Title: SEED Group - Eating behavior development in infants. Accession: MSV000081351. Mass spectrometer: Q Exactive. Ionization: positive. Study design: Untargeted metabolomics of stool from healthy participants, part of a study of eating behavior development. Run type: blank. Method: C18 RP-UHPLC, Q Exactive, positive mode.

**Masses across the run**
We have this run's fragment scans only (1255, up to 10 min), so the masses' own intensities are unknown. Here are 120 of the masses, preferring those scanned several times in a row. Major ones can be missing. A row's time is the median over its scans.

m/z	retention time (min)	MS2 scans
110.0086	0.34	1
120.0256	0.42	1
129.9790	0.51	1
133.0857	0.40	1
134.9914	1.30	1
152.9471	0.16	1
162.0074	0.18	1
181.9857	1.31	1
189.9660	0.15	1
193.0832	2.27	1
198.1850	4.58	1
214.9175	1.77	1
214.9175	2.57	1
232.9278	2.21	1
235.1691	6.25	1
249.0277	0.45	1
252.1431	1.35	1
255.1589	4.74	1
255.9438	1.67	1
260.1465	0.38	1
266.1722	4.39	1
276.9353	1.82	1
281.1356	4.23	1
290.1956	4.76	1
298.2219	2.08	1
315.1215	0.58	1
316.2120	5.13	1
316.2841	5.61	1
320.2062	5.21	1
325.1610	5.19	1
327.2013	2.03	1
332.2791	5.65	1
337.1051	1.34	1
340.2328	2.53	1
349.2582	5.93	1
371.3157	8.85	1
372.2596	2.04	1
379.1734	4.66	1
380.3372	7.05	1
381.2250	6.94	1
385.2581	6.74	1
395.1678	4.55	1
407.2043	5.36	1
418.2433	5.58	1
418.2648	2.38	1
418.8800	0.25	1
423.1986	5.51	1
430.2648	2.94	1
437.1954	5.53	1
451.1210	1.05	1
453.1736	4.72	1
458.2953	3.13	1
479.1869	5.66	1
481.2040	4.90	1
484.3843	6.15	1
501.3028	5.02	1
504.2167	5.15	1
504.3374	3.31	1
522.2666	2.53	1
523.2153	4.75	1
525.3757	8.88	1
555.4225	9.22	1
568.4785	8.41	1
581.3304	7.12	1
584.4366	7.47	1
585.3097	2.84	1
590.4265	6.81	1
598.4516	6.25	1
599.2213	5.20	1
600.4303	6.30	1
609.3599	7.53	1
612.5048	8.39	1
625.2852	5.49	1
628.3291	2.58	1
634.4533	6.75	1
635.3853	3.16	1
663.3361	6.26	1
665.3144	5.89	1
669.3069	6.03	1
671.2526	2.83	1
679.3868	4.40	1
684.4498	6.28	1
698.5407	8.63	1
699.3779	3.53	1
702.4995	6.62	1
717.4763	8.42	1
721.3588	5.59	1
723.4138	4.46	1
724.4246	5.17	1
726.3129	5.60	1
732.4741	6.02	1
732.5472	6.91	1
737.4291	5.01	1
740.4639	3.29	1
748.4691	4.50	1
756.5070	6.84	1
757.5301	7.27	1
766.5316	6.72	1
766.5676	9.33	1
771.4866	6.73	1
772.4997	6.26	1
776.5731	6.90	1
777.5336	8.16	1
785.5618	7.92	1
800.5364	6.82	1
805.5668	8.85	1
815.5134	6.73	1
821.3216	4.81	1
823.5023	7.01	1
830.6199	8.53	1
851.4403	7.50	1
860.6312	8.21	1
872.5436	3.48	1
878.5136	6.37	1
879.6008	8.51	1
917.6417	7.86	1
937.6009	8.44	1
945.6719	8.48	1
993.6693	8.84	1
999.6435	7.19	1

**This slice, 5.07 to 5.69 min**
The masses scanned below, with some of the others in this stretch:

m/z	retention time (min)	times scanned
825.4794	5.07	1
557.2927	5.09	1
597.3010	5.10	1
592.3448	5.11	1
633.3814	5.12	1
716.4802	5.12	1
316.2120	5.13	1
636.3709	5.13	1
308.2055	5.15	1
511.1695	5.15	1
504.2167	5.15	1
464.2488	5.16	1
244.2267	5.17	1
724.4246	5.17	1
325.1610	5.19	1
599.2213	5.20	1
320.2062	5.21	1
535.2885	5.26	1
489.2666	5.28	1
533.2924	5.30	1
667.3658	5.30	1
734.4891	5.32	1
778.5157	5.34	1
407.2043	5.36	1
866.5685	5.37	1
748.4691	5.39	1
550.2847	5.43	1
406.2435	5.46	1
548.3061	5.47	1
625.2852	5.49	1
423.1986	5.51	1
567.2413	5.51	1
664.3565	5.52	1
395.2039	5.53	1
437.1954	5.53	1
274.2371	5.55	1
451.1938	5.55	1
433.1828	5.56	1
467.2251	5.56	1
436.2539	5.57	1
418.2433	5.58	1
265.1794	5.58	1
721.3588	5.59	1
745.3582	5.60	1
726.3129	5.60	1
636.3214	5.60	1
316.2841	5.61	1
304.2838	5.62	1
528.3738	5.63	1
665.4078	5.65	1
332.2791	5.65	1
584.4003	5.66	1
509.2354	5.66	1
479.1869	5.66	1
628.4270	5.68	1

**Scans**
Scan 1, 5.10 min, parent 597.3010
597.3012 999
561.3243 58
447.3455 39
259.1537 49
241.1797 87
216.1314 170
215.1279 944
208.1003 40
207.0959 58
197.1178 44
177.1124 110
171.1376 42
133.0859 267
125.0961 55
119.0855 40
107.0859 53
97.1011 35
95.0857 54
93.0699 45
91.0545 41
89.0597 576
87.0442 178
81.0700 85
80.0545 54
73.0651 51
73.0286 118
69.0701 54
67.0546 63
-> C26H51ClNaO11+; most likely C26H51ClO11 as [M+Na]+. No structure assigned. Another ion of the same compound would help confirm this.
Annotated peaks: 67.0546 = C5H7+; 69.0701 = C5H9+; 73.0286 = C3H5O2+; 73.0651 = C4H9O+; 81.0700 = C6H9+; 87.0442 = C4H7O2+; 89.0597 = C4H9O2+; 91.0545 = C7H7+; 93.0699 = C7H9+; 95.0857 = C7H11+; 107.0859 = C8H11+; 119.0855 = C9H11+; 125.0961 = C8H13O+; 171.1376 = C10H19O2+; 197.1178 = C11H17O3+; 215.1279 = C11H19O4+; 241.1797 = C14H25O3+; 259.1537 = C13H23O5+; 561.3243 = C26H50NaO11+ (loss of HCl); 597.3012 = C26H51ClNaO11+ (precursor)

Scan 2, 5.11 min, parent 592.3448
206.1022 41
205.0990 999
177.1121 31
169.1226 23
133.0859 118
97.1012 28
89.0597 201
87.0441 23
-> Appears at about the same time as scan 1, and together they fit one molecule, C26H51ClO11, as [M+Na]+ there and [M+NH4]+ here. So this ion is probably C26H55ClNO11+.
Annotated peaks: 89.0597 = C4H9O2+; 205.0990 = C10H18ClO2+
Possible structures for C26H51ClO11 [M+NH4]+ (probability): O=C(CCCCCCCCl)OCCOCCOCCOCCOCCOCCOCCOCCOCCO (in silico) 0.17; not listed 0.83

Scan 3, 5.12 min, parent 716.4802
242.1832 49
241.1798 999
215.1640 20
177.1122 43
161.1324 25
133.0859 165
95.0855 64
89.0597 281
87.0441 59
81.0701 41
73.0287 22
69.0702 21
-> C34H70NO14+; most likely C34H66O14 as [M+NH4]+. No structure assigned.
Annotated peaks: 81.0701 = C6H9+; 87.0441 = C4H7O2+; 89.0597 = C4H9O2+; 95.0855 = C7H11+; 241.1798 = C14H25O3+

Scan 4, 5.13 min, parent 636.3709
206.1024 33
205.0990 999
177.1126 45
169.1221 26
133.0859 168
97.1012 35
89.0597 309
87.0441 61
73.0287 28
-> Low-mass fragments fit 89.0597 C4H9O2+, 87.0441 C4H7O2+. Commonly read as 89.0597 (polyethylene glycol unit), though other structures fit. Candidate ion formulas, none certain: C32H55NNaO10+, score 0.15. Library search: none.

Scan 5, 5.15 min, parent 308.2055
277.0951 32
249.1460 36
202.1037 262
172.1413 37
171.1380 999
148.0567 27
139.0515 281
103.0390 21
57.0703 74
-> C14H30NO6+; most likely C14H26O6 as [M+NH4]+. No structure assigned.
Annotated peaks: 57.0703 = C4H9+; 171.1380 = C10H19O2+
Possible structures for C14H26O6 [M+NH4]+ (probability): 2-[2-(2-octanoyloxyethoxy)ethoxy]acetic acid, CCCCCCCC(=O)OCCOCCOCC(=O)O 0.49; not listed 0.51

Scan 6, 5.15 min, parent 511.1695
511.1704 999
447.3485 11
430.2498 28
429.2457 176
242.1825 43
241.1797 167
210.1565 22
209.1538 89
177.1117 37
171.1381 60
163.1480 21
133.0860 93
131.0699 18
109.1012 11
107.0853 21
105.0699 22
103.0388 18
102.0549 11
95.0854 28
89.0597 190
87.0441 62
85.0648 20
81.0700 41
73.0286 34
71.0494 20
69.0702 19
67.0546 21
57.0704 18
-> Low-mass fragments fit 171.1381 C10H19O2+, 163.1480 C12H19+, 109.1012 C8H13+, 107.0853 C8H11+, 105.0699 C8H9+, 103.0388 C4H7O3+, 102.0549 C4H8NO2+, 95.0854 C7H11+, 89.0597 C4H9O2+, 87.0441 C4H7O2+, 85.0648 C5H9O+, 81.0700 C6H9+, 73.0286 C3H5O2+, 71.0494 C4H7O+, 69.0702 C5H9+, 67.0546 C5H7+, 57.0704 C4H9+. Commonly read as 89.0597 (polyethylene glycol unit), though other structures fit. No formula scored well. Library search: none.

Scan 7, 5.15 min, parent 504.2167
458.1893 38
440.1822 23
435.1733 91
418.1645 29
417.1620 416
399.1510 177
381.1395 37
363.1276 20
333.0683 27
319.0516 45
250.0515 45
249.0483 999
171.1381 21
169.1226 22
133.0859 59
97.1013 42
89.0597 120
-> Low-mass fragments fit 89.0597 C4H9O2+. Candidate ion formulas, none certain: C25H34N3O6S+, score 0.26. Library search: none.

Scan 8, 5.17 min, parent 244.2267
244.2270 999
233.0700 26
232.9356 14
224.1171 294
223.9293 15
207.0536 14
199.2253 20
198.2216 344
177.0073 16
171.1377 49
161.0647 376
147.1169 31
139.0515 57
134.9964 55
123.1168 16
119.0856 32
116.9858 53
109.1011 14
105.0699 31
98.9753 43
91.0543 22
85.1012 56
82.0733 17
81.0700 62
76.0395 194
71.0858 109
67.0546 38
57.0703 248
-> The ion is C14H30NO2+.
Annotated peaks: 57.0703 = C4H9+; 67.0546 = C5H7+; 71.0858 = C5H11+; 76.0395 = C2H6NO2+; 81.0700 = C6H9+; 85.1012 = C6H13+; 91.0543 = C7H7+; 105.0699 = C8H9+; 119.0856 = C9H11+; 123.1168 = C9H15+; 171.1377 = C10H19O2+ (loss of C4H11N); 198.2216 = C13H28N+ (loss of CH2O2); 244.2270 = C14H30NO2+ (precursor)

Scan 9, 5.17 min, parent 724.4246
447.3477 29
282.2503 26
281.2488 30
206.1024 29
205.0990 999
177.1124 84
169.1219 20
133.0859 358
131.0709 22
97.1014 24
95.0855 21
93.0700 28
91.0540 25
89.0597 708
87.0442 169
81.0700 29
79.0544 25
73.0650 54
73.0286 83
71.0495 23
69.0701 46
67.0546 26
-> Low-mass fragments fit 89.0597 C4H9O2+, 87.0442 C4H7O2+, 73.0650 C4H9O+, 73.0286 C3H5O2+. Commonly read as 89.0597 (polyethylene glycol unit), though other structures fit. Candidate ion formulas, none certain: C31H67NO15P+, score 0.33; C36H63NNaO12+, score 0.21. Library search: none.

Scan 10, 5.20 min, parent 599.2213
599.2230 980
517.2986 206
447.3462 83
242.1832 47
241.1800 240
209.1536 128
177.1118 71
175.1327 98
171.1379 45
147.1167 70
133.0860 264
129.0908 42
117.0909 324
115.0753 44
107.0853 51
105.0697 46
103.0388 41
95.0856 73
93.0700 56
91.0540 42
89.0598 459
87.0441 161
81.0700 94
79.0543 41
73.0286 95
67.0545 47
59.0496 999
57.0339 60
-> Low-mass fragments fit 147.1167 C11H15+, 117.0909 C6H13O2+, 107.0853 C8H11+, 95.0856 C7H11+, 93.0700 C7H9+, 89.0598 C4H9O2+, 87.0441 C4H7O2+, 81.0700 C6H9+, 73.0286 C3H5O2+, 59.0496 C3H7O+, 57.0339 C3H5O+. Commonly read as 89.0598 (polyethylene glycol unit), though other structures fit. No formula scored well. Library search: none.

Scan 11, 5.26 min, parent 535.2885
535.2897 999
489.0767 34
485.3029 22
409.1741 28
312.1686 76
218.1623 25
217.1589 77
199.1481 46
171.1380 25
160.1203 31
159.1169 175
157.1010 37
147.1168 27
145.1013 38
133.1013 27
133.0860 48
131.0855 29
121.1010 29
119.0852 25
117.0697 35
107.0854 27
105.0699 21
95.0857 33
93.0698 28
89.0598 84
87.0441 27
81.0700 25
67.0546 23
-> Low-mass fragments fit 171.1380 C10H19O2+, 159.1169 C12H15+, 157.1010 C12H13+, 147.1168 C11H15+, 145.1013 C11H13+, 131.0855 C10H11+, 121.1010 C9H13+, 119.0852 C9H11+, 117.0697 C9H9+, 107.0854 C8H11+, 105.0699 C8H9+, 95.0857 C7H11+, 93.0698 C7H9+, 89.0598 C4H9O2+, 87.0441 C4H7O2+, 81.0700 C6H9+, 67.0546 C5H7+. Commonly read as 89.0598 (polyethylene glycol unit), though other structures fit. No formula scored well. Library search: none.

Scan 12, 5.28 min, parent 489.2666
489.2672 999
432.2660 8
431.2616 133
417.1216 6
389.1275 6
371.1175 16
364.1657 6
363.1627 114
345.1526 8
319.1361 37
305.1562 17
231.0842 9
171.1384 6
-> C22H42NaO10+; most likely C22H42O10 as [M+Na]+. No structure assigned.
Annotated peaks: 171.1384 = C10H19O2+; 231.0842 = C8H16NaO6+; 305.1562 = C12H26NaO7+; 319.1361 = C12H24NaO8+; 345.1526 = C14H26NaO8+; 363.1627 = C14H28NaO9+; 431.2616 = C20H40NaO8+ (loss of C2H2O2); 489.2672 = C22H42NaO10+ (precursor)
Possible structures for C22H42O10 [M+Na]+ (probability): CCCCCCCC(=O)OCCOCCOCCOCCOCCOCCOCC(=O)O 0.43; CCCCC(CC)C(=O)OCCOCCOCCOCCOCCOCCOCC(=O)O 0.28; not listed 0.29

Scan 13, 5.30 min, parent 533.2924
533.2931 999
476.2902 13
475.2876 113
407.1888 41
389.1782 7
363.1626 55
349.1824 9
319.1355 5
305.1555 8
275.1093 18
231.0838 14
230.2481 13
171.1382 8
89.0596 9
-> C24H46NaO11+; most likely C24H46O11 as [M+Na]+. No structure assigned.
Annotated peaks: 89.0596 = C4H9O2+; 171.1382 = C10H19O2+; 231.0838 = C8H16NaO6+; 275.1093 = C10H20NaO7+; 319.1355 = C12H24NaO8+; 349.1824 = C14H30NaO8+; 363.1626 = C14H28NaO9+; 389.1782 = C16H30NaO9+; 407.1888 = C16H32NaO10+; 475.2876 = C22H44NaO9+ (loss of C2H2O2); 533.2931 = C24H46NaO11+ (precursor)
Possible structures for C24H46O11 [M+Na]+ (probability): CCCCCCCC(=O)OCCOCCOCCOCCOCCOCCOCCOCC(=O)O 0.42; CCCCC(CC)C(=O)OCCOCCOCCOCCOCCOCCOCCOCC(=O)O 0.28; not listed 0.30

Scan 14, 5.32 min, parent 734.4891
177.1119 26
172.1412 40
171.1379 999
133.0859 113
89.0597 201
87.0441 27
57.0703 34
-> C34H72NO15+; most likely C34H68O15 as [M+NH4]+. No structure assigned. Class: Fatty Acyls.
Annotated peaks: 89.0597 = C4H9O2+; 171.1379 = C10H19O2+
Possible structures for C34H68O15 [M+NH4]+ (probability): CCCCCCCC(=O)OCCOCCOCCOCCOCCOCCOCCOCCOCCOCCOCCOCCOCCO 0.57; CCCCC(CC)C(=O)OCCOCCOCCOCCOCCOCCOCCOCCOCCOCCOCCOCCOCCO 0.04; not listed 0.39

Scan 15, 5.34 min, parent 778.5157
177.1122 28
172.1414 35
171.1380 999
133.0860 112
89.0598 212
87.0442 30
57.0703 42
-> [M+NH4]+ of C36H72O16, probably CCCCCCCC(=O)OCCOCCOCCOCCOCCOCCOCCOCCOCCOCCOCCOCCOCCOCCO.
Annotated peaks: 57.0703 = C4H9+; 89.0598 = C4H9O2+; 171.1380 = C10H19O2+
Possible structures for C36H72O16 [M+NH4]+ (probability): CCCCCCCC(=O)OCCOCCOCCOCCOCCOCCOCCOCCOCCOCCOCCOCCOCCOCCO 0.72; CCCCC(CC)C(=O)OCCOCCOCCOCCOCCOCCOCCOCCOCCOCCOCCOCCOCCOCCO 0.04; not listed 0.24

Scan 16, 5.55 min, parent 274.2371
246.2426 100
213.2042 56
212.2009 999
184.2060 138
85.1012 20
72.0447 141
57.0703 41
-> The ion is C15H32NO3+.
Annotated peaks: 57.0703 = C4H9+; 72.0447 = C3H6NO+; 184.2060 = C12H26N+ (loss of C3H6O3); 212.2009 = C13H26NO+ (loss of C2H6O2); 246.2426 = C14H32NO2+ (loss of CO)

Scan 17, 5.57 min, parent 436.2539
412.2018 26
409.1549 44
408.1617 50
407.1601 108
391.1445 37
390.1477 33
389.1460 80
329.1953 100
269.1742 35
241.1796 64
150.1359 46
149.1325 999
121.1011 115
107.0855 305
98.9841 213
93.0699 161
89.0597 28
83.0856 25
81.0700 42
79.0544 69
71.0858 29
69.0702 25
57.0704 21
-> C20H38NO9+; most likely C20H34O9 as [M+NH4]+. No structure assigned.
Annotated peaks: 79.0544 = C6H7+; 81.0700 = C6H9+; 93.0699 = C7H9+; 107.0855 = C8H11+; 121.1011 = C9H13+; 149.1325 = C11H17+; 241.1796 = C14H25O3+; 329.1953 = C17H29O6+

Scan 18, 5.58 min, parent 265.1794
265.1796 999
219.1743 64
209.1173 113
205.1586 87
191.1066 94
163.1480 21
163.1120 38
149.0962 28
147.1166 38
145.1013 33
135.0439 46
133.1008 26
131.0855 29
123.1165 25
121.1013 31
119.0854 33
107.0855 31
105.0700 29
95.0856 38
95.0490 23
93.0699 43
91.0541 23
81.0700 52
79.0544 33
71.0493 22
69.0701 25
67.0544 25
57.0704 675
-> The ion is C16H25O3+.
Annotated peaks: 57.0704 = C4H9+; 79.0544 = C6H7+; 81.0700 = C6H9+; 93.0699 = C7H9+; 95.0856 = C7H11+; 105.0700 = C8H9+; 107.0855 = C8H11+; 119.0854 = C9H11+; 121.1013 = C9H13+; 131.0855 = C10H11+; 135.0439 = C8H7O2+; 145.1013 = C11H13+; 147.1166 = C11H15+; 149.0962 = C10H13O+; 163.1120 = C11H15O+; 191.1066 = C12H15O2+ (loss of C4H10O); 205.1586 = C14H21O+ (loss of C2H4O2); 209.1173 = C12H17O3+ (loss of C4H8); 219.1743 = C15H23O+ (loss of CH2O2); 265.1796 = C16H25O3+ (precursor)

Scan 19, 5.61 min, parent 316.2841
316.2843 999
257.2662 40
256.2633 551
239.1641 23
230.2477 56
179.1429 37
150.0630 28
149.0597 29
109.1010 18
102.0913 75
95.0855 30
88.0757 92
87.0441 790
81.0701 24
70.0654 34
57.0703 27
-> The ion is C18H38NO3+.
Annotated peaks: 70.0654 = C4H8N+; 87.0441 = C4H7O2+; 88.0757 = C4H10NO+; 102.0913 = C5H12NO+; 230.2477 = C14H32NO+ (loss of C4H6O2); 256.2633 = C16H34NO+ (loss of C2H4O2); 316.2843 = C18H38NO3+ (precursor)

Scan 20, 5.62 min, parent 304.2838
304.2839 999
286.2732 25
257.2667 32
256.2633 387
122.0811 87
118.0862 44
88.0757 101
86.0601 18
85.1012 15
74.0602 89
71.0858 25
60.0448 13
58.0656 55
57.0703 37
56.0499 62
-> Tentatively N,N-bis(2-hydroxyethyl)tridecan-1-amine oxide, CCCCCCCCCCCCC[N+]([O-])(CCO)CCO or a related isomer (C17H37NO3, [M+H]+).
Annotated peaks: 56.0499 = C3H6N+; 57.0703 = C4H9+; 58.0656 = C3H8N+; 71.0858 = C5H11+; 74.0602 = C3H8NO+; 86.0601 = C4H8NO+; 88.0757 = C4H10NO+; 118.0862 = C5H12NO2+; 122.0811 = C4H12NO3+; 256.2633 = C16H34NO+ (loss of CH4O2); 286.2732 = C17H36NO2+ (loss of H2O); 304.2839 = C17H38NO3+ (precursor)

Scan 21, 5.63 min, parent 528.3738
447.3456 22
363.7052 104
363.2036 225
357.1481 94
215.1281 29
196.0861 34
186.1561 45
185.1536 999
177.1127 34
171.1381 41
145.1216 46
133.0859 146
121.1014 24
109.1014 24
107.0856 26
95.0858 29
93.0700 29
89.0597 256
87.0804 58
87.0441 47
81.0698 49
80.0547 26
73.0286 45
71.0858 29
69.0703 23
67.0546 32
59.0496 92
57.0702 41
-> C25H54NO10+; most likely C25H50O10 as [M+NH4]+. No structure assigned.
Annotated peaks: 57.0702 = C4H9+; 59.0496 = C3H7O+; 73.0286 = C3H5O2+; 81.0698 = C6H9+; 87.0441 = C4H7O2+; 87.0804 = C5H11O+; 89.0597 = C4H9O2+; 145.1216 = C8H17O2+; 171.1381 = C10H19O2+; 185.1536 = C11H21O2+
Possible structures for C25H50O10 [M+NH4]+ (probability): CCCCCCCCC(=O)OCCOCCOCCOCCOCCOCCOCCOCCO 0.44; not listed 0.56

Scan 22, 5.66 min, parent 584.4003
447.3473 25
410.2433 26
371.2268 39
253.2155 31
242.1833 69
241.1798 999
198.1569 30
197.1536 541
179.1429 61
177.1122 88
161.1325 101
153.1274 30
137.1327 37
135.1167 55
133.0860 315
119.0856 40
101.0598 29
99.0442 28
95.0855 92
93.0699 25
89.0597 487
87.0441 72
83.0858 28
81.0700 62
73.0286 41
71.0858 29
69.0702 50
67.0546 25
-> C28H58NO11+; most likely C28H54O11 as [M+NH4]+. No structure assigned.
Annotated peaks: 69.0702 = C5H9+; 73.0286 = C3H5O2+; 81.0700 = C6H9+; 87.0441 = C4H7O2+; 89.0597 = C4H9O2+; 95.0855 = C7H11+; 119.0856 = C9H11+; 135.1167 = C10H15+; 161.1325 = C12H17+; 179.1429 = C12H19O+; 197.1536 = C12H21O2+; 241.1798 = C14H25O3+

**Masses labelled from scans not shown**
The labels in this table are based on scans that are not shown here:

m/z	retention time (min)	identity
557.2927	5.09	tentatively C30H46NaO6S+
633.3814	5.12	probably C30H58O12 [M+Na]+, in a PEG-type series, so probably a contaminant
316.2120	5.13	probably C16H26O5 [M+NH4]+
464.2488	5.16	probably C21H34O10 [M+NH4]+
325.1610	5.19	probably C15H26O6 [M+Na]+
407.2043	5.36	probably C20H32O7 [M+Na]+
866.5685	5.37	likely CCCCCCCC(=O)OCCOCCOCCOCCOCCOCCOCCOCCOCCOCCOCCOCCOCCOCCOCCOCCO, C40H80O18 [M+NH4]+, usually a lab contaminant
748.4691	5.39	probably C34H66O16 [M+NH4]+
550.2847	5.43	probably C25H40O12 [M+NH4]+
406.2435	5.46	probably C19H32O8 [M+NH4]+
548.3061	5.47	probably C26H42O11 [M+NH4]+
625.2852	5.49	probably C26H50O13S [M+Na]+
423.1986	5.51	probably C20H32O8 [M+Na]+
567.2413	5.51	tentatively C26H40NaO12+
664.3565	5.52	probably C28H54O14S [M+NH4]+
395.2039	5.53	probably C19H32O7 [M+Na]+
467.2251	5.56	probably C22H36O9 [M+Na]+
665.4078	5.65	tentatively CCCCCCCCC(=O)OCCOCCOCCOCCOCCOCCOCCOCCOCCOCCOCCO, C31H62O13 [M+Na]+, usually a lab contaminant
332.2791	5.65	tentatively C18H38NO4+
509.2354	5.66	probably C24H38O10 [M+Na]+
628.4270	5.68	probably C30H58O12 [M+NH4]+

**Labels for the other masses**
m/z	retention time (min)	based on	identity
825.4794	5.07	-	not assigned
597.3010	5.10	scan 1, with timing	probably [M+Na]+ of the molecule that gives 592.3448 (C26H51ClO11)
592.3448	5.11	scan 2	probably C26H51ClO11 [M+NH4]+
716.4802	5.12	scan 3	probably C34H66O14 [M+NH4]+, in a PEG-type series, so probably a contaminant
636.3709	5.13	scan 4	not assigned
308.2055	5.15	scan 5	probably C14H26O6 [M+NH4]+
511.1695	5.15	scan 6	not assigned
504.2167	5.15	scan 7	not assigned
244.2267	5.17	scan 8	C14H30NO2+
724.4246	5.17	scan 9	not assigned
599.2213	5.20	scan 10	not assigned
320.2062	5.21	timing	probably [M+NH4]+ of the molecule that gives 325.1610 (C15H26O6)
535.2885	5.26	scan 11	not assigned
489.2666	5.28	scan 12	probably C22H42O10 [M+Na]+
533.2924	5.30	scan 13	probably C24H46O11 [M+Na]+
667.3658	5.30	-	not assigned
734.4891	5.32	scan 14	probably C34H68O15 [M+NH4]+
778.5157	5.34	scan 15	likely CCCCCCCC(=O)OCCOCCOCCOCCOCCOCCOCCOCCOCCOCCOCCOCCOCCOCCO, C36H72O16 [M+NH4]+, usually a lab contaminant
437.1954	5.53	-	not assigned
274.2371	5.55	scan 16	C15H32NO3+
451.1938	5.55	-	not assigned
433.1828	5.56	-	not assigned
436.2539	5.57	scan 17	probably C20H34O9 [M+NH4]+
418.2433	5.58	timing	probably [M+NH4]+ of the molecule that gives 423.1986 (C20H32O8)
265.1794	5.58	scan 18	C16H25O3+
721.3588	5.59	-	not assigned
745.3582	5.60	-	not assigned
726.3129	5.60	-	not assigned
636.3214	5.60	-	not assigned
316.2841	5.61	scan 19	C18H38NO3+
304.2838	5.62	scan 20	tentatively N,N-bis(2-hydroxyethyl)tridecan-1-amine oxide or an isomer, C17H37NO3 [M+H]+, usually a lab contaminant
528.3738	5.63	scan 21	probably C25H50O10 [M+NH4]+
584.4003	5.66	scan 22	probably C28H54O11 [M+NH4]+
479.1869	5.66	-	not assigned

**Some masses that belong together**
- At 5.11 min, 2 masses probably come from one molecule, C26H51ClO11: 592.3448 [M+NH4]+ and 597.3010 [M+Na]+.
- At 5.19 min, 2 masses probably come from one molecule, C15H26O6: 325.1610 [M+Na]+ and 320.2062 [M+NH4]+.
- At 5.51 min, 2 masses probably come from one molecule, C20H32O8: 423.1986 [M+Na]+ and 418.2433 [M+NH4]+.